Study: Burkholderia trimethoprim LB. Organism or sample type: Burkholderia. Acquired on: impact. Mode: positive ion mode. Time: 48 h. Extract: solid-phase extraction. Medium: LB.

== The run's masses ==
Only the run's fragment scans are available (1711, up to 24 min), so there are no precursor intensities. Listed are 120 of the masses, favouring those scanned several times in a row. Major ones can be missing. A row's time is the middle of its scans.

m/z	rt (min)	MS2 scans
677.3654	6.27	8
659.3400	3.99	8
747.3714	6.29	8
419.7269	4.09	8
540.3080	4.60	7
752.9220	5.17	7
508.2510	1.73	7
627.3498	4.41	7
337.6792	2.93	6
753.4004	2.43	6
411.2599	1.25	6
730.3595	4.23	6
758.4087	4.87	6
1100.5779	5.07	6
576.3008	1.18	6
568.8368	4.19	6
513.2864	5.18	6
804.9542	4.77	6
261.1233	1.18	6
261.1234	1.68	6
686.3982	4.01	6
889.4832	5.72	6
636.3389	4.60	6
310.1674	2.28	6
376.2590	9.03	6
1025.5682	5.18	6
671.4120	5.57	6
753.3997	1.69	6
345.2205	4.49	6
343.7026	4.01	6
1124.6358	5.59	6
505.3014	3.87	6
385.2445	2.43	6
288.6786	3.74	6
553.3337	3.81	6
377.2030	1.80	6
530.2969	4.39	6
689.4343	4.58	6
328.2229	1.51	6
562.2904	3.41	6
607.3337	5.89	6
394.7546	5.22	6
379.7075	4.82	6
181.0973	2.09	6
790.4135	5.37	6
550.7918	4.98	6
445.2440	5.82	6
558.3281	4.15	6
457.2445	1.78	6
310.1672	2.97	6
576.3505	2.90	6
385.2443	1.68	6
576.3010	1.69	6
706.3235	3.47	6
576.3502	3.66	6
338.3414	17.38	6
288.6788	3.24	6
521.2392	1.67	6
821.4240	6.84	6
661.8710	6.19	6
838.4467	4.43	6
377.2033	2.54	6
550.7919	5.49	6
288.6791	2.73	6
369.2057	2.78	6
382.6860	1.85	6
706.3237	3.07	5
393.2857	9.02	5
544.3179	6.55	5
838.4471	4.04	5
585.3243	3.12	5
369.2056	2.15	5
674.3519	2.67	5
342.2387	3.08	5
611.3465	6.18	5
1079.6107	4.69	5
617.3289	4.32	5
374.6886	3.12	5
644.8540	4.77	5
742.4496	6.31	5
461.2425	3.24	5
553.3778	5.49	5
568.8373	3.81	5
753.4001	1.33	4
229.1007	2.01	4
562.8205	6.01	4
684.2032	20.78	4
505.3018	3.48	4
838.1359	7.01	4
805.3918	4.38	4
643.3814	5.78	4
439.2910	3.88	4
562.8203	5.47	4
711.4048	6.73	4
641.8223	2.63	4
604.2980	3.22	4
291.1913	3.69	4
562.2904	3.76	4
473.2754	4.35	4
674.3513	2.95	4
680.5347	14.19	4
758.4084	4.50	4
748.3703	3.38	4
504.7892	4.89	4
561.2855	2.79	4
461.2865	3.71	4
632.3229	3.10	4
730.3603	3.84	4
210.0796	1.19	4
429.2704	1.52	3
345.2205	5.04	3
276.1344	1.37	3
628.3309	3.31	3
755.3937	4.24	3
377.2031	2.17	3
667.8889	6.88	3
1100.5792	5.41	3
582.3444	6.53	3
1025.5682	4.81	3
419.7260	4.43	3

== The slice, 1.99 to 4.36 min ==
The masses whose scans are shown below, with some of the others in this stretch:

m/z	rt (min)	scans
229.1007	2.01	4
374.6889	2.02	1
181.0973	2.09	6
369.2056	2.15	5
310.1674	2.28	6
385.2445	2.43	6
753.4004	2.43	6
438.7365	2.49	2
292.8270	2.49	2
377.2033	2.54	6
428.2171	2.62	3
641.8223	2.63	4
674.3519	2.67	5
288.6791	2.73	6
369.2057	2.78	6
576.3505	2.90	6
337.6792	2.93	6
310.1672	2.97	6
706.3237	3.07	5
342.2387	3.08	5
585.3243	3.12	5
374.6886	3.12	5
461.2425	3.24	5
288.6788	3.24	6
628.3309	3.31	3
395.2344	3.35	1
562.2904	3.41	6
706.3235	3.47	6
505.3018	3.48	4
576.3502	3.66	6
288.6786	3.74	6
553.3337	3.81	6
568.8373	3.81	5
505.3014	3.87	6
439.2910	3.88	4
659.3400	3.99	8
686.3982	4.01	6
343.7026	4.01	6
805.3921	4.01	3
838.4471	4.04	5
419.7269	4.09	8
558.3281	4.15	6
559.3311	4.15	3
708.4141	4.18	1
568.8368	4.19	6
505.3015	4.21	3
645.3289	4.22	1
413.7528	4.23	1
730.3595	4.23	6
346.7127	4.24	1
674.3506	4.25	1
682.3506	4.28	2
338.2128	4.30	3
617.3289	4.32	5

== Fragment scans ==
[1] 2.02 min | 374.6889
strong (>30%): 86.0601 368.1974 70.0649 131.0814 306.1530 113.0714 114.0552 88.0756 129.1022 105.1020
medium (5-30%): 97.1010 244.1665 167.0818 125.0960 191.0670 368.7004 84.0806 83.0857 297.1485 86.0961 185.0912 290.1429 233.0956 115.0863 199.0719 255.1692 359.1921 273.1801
By mass alone: 167.0818 C8H11N2O2+, 131.0814 C5H11N2O2+, 129.1022 C6H13N2O+, 125.0960 C8H13O+, 115.0863 C5H11N2O+, 114.0552 C5H8NO2+, 113.0714 C5H9N2O+, 105.1020 C4H13N2O+, 97.1010 C7H13+, 88.0756 C4H10NO+, 86.0961 C5H12N+, 86.0601 C4H8NO+, 84.0806 C5H10N+, 83.0857 C6H11+, 70.0649 C4H8N+.

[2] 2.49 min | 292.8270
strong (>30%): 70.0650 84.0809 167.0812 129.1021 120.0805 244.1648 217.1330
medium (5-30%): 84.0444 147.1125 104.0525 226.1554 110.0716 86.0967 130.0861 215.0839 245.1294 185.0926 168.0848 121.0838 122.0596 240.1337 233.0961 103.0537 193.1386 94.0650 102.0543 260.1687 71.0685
By mass alone: 86.0967 C5H12N+, 84.0809 C5H10N+, 84.0444 C4H6NO+, 70.0650 C4H8N+.

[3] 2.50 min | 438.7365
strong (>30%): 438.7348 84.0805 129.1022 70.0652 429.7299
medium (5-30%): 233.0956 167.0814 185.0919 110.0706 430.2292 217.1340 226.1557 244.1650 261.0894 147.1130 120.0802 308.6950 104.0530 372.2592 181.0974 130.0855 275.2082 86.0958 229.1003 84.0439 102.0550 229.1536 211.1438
By mass alone: 167.0814 C8H11N2O2+, 147.1130 C6H15N2O2+, 129.1022 C6H13N2O+, 110.0706 C5H8N3+, 102.0550 C4H8NO2+, 86.0958 C5H12N+, 84.0805 C5H10N+, 84.0439 C4H6NO+, 70.0652 C4H8N+.

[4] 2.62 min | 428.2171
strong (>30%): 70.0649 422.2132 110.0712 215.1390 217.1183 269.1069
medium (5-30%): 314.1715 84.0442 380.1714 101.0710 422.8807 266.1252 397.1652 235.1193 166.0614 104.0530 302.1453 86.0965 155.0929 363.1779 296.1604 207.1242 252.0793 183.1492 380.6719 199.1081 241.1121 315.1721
By mass alone: 155.0929 C6H11N4O+, 110.0712 C5H8N3+, 101.0710 C4H9N2O+, 86.0965 C5H12N+, 84.0442 C4H6NO+, 70.0649 C4H8N+.

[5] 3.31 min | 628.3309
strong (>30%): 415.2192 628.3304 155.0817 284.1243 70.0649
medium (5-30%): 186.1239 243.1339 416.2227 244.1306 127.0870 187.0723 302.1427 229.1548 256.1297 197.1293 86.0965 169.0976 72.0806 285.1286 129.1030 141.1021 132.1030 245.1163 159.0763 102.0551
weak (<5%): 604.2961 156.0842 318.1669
C27H46N7O10+; most likely C27H45N7O10 as [M+H]+. No structure assigned. (p = 0.89). Likely class: Carboxylic acids and derivatives.
Peak assignments: 70.0649 = C4H8N+ | 72.0806 = C4H10N+ | 86.0965 = C5H12N+ | 102.0551 = C4H8NO2+ | 127.0870 = C6H11N2O+ | 129.1030 = C6H13N2O+ | 141.1021 = C7H13N2O+ | 155.0817 = C7H11N2O2+ | 159.0763 = C6H11N2O3+ | 169.0976 = C8H13N2O2+ | 186.1239 = C8H16N3O2+ | 187.0723 = C8H7N6+ | 229.1548 = C11H21N2O3+ | 243.1339 = C11H19N2O4+ | 244.1306 = C11H14N7+ | 245.1163 = C15H17O3+ | 415.2192 = C18H31N4O7+ | 628.3304 = precursor

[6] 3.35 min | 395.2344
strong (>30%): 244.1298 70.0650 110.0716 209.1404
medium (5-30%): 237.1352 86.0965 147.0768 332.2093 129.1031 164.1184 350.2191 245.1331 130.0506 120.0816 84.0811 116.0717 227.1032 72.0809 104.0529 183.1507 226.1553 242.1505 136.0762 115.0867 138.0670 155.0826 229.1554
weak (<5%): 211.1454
By mass alone: 164.1184 C9H14N3+, 147.0768 C5H11N2O3+, 136.0762 C8H10NO+, 115.0867 C5H11N2O+, 86.0965 C5H12N+, 84.0811 C5H10N+, 72.0809 C4H10N+, 70.0650 C4H8N+.

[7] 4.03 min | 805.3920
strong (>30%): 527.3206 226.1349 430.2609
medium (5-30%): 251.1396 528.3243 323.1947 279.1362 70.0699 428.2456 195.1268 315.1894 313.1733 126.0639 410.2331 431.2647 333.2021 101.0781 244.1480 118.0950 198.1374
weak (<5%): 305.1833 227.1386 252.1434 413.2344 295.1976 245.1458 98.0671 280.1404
C37H57N8O10S+; most likely C37H56N8O10S as [M+H]+. No structure assigned. A better scan would help confirm this. (p = 0.85).
Chance of each structure for C37H56N8O10S [M+H]+: CSCCC(N)C(=O)NC(Cc1ccccc1)C(=O)N1CCCC1C(=O)N1CCCC1C(=O)NC(CCC(N)=O)C(=O)NC(CO)C(=O)NC(C(=O)O)C(C)C (in silico) (0.15) | not listed (0.85)
Peak assignments: 195.1268 = C6H19N4OS+ | 226.1349 = C16H18O+• | 244.1480 = C11H22N3OS+ | 305.1833 = C13H21N8O+

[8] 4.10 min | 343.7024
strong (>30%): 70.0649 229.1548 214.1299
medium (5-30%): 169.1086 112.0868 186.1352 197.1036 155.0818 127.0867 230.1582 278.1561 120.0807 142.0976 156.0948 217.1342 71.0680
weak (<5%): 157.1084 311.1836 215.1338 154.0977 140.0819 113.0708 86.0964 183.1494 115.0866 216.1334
By mass alone: 142.0976 C6H12N3O+, 127.0867 C6H11N2O+, 112.0868 C5H10N3+, 70.0649 C4H8N+.

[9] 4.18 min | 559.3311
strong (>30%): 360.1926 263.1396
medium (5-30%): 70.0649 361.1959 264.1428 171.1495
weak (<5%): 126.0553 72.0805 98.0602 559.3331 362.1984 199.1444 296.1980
[M+H]+ of C29H43N5O6; probably CC(C)C(N)C(=O)NC(C(=O)N1CCCC1C(=O)N1CCCC1C(=O)NC(Cc1ccccc1)C(=O)O)C(C)C or a near isomer. (p = 0.72) Likely class: Polypeptides. What was isolated is the M+1 isotope of that ion.

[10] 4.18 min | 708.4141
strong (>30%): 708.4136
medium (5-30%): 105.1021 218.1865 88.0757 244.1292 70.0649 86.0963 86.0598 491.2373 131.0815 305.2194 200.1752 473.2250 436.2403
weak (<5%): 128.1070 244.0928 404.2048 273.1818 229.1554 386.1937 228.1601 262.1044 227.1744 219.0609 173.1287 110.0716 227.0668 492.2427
By mass alone: 173.1287 C8H17N2O2+, 131.0815 C5H11N2O2+, 128.1070 C7H14NO+, 105.1021 C4H13N2O+, 88.0757 C4H10NO+, 86.0963 C5H12N+, 86.0598 C4H8NO+, 70.0649 C4H8N+.

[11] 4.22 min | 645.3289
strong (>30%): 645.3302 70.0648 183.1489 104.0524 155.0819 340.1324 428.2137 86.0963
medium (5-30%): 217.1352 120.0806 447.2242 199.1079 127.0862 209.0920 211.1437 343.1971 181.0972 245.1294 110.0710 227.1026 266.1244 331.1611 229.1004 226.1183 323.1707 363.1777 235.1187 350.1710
C28H49N6O9S+; most likely C28H48N6O9S as [M+H]+. No structure assigned. (p = 0.82). Likely class: Polypeptides. A better scan would help confirm this.
Chance of each structure for C28H48N6O9S [M+H]+: CCC(C)C(NC(=O)C(CCSC)NC(=O)C1CCCN1C(=O)C(N)CCC(=O)O)C(=O)NCC(=O)NC(C(=O)O)C(C)C (0.29) | CSCCC(NC(=O)C1CCCN1C(=O)C(N)CCC(=O)O)C(=O)NC(CC(C)C)C(=O)NCC(=O)NC(C(=O)O)C(C)C (in silico) (0.05) | not listed (0.66)
Peak assignments: 70.0648 = C4H8N+ | 86.0963 = C5H12N+ | 104.0524 = C4H10NS+ | 110.0710 = C5H8N3+ | 127.0862 = C6H11N2O+ | 155.0819 = C7H11N2O2+ | 181.0972 = C9H13N2O2+ | 199.1079 = C9H15N2O3+ | 209.0920 = C10H13N2O3+ | 211.1437 = C11H19N2O2+ | 226.1183 = C10H16N3O3+ | 227.1026 = C10H15N2O4+ | 235.1187 = C11H15N4O2+ | 266.1244 = C11H16N5O3+ | 331.1611 = C13H23N4O6+ | 350.1710 = C17H24N3O5+ | 363.1777 = C16H23N6O4+ | 428.2137 = C18H30N5O7+ | 645.3302 = precursor

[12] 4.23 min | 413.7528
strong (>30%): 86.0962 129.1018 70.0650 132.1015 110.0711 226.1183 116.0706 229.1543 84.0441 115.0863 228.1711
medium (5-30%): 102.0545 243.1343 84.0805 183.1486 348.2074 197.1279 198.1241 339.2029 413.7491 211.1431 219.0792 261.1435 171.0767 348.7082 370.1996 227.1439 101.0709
By mass alone: 171.0767 C7H11N2O3+, 132.1015 C6H14NO2+, 129.1018 C6H13N2O+, 116.0706 C5H10NO2+, 115.0863 C5H11N2O+, 110.0711 C5H8N3+, 102.0545 C4H8NO2+, 101.0709 C4H9N2O+, 86.0962 C5H12N+, 84.0805 C5H10N+, 84.0441 C4H6NO+, 70.0650 C4H8N+.

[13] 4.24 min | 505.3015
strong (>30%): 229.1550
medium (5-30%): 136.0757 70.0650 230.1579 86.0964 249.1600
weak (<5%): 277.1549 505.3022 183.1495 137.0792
[M+H]+ of C26H40N4O6; a weak lead is CCC(C)C(NC(=O)C1CCCN1C(=O)C(NC(=O)C(N)Cc1ccc(O)cc1)C(C)CC)C(=O)O or something close to it. (p = 0.53).
Peak assignments: 70.0650 = C4H8N+ | 86.0964 = C5H12N+ | 136.0757 = C8H10NO+ | 229.1550 = C11H21N2O3+ | 249.1600 = C14H21N2O2+ | 277.1549 = C15H21N2O3+ | 505.3022 = precursor

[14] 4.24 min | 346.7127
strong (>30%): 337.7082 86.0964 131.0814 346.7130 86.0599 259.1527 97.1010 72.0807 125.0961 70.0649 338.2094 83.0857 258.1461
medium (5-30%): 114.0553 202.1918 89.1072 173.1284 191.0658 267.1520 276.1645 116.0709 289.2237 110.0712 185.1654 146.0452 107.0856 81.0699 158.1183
By mass alone: 131.0814 C5H11N2O2+, 125.0961 C8H13O+, 116.0709 C5H10NO2+, 114.0553 C5H8NO2+, 110.0712 C5H8N3+, 107.0856 C8H11+, 97.1010 C7H13+, 89.1072 C4H13N2+, 86.0964 C5H12N+, 86.0599 C4H8NO+, 83.0857 C6H11+, 81.0699 C6H9+, 72.0807 C4H10N+, 70.0649 C4H8N+.

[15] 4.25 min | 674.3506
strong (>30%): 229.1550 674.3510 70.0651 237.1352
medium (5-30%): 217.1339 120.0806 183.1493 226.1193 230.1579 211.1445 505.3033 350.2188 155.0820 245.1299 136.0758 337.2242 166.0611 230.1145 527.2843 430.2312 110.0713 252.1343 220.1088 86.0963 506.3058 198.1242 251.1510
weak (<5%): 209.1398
Best ion formula, uncertain: C32H48N7O9+. (p = 0.59).
Peak assignments: 70.0651 = C4H8N+ | 86.0963 = C5H12N+ | 110.0713 = C5H8N3+ | 136.0758 = C8H10NO+ | 155.0820 = C7H11N2O2+ | 166.0611 = C7H8N3O2+ | 198.1242 = C9H16N3O2+ | 209.1398 = C10H17N4O+ | 211.1445 = C11H19N2O2+ | 217.1339 = C13H17N2O+ | 229.1550 = C11H21N2O3+ | 230.1145 = C10H12N7+ | 237.1352 = C11H17N4O2+ | 252.1343 = C12H18N3O3+ | 350.2188 = C17H28N5O3+ | 674.3510 = precursor

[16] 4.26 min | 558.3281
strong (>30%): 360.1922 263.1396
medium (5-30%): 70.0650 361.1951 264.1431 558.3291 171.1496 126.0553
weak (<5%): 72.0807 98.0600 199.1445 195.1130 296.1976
[M+H]+ of C29H43N5O6; probably CC(C)C(N)C(=O)NC(C(=O)N1CCCC1C(=O)N1CCCC1C(=O)NC(Cc1ccccc1)C(=O)O)C(C)C or a near isomer. (p = 0.79). Likely class: Polypeptides.
Peak assignments: 70.0650 = C4H8N+ | 72.0807 = C4H10N+ | 126.0553 = C6H8NO2+ | 171.1496 = C9H19N2O+ | 263.1396 = C14H19N2O3+ | 360.1922 = C19H26N3O4+ | 558.3291 = precursor

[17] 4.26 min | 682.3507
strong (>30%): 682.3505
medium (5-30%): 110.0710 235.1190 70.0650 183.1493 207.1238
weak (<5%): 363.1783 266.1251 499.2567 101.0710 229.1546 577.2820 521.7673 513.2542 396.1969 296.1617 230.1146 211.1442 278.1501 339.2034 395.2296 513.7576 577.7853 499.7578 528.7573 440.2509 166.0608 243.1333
By mass alone: 110.0710 C5H8N3+, 101.0710 C4H9N2O+, 70.0650 C4H8N+. Candidate ion formulas, none certain: C28H52N5O14+ 0.10.

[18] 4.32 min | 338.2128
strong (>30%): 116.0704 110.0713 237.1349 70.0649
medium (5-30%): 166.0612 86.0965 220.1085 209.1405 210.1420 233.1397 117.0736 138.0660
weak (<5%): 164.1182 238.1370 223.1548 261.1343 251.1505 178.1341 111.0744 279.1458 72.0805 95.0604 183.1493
By mass alone: 138.0660 C6H8N3O+, 116.0704 C5H10NO2+, 110.0713 C5H8N3+, 86.0965 C5H12N+, 70.0649 C4H8N+.

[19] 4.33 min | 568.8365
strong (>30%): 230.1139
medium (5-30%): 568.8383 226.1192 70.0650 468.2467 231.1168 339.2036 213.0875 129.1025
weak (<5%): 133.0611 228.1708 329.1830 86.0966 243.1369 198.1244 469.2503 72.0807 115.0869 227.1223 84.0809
By mass alone: 129.1025 C6H13N2O+, 70.0650 C4H8N+.

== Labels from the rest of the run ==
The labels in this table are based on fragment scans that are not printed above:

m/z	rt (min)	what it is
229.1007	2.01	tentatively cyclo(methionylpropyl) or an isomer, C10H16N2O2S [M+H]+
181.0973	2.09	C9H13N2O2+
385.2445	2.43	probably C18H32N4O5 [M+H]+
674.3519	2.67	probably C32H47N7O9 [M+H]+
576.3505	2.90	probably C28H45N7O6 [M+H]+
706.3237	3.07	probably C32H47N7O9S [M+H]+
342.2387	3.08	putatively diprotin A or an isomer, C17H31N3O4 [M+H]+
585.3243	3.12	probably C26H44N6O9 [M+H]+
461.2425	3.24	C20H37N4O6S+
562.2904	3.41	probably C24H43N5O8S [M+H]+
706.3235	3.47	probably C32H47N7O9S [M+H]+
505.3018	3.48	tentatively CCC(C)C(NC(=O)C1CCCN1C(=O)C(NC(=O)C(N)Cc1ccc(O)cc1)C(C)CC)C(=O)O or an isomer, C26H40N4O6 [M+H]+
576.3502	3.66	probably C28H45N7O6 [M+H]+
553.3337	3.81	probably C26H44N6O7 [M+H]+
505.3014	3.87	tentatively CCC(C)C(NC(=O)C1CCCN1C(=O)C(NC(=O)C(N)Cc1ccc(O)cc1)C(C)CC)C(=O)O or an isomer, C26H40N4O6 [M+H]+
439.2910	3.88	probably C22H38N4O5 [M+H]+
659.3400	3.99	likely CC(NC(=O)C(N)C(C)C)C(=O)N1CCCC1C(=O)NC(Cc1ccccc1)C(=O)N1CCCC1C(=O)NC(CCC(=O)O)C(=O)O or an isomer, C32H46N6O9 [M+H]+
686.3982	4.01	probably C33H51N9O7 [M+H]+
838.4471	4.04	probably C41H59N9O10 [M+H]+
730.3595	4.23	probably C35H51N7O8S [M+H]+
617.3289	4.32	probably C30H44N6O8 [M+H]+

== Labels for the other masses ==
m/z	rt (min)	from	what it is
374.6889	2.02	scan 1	unknown
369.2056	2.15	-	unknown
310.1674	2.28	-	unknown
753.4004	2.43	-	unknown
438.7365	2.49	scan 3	unknown
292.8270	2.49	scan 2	unknown
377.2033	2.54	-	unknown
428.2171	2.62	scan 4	unknown
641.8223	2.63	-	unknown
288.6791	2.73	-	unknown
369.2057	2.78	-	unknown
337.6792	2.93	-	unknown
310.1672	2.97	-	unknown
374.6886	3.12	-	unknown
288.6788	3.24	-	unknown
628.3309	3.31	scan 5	probably C27H45N7O10 [M+H]+
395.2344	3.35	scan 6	unknown
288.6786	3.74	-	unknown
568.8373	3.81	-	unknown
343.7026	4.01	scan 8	unknown
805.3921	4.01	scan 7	probably C37H56N8O10S [M+H]+
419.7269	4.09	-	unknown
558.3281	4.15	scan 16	likely CC(C)C(N)C(=O)NC(C(=O)N1CCCC1C(=O)N1CCCC1C(=O)NC(Cc1ccccc1)C(=O)O)C(C)C or an isomer, C29H43N5O6 [M+H]+
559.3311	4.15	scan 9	perhaps an isotope peak of C29H44N5O6+
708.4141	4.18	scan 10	unknown
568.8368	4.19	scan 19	unknown
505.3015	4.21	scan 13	tentatively CCC(C)C(NC(=O)C1CCCN1C(=O)C(NC(=O)C(N)Cc1ccc(O)cc1)C(C)CC)C(=O)O or an isomer, C26H40N4O6 [M+H]+
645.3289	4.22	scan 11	probably C28H48N6O9S [M+H]+
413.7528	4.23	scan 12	unknown
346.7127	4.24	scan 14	unknown
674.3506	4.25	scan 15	tentatively C32H48N7O9+
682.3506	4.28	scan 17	unknown
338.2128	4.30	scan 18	unknown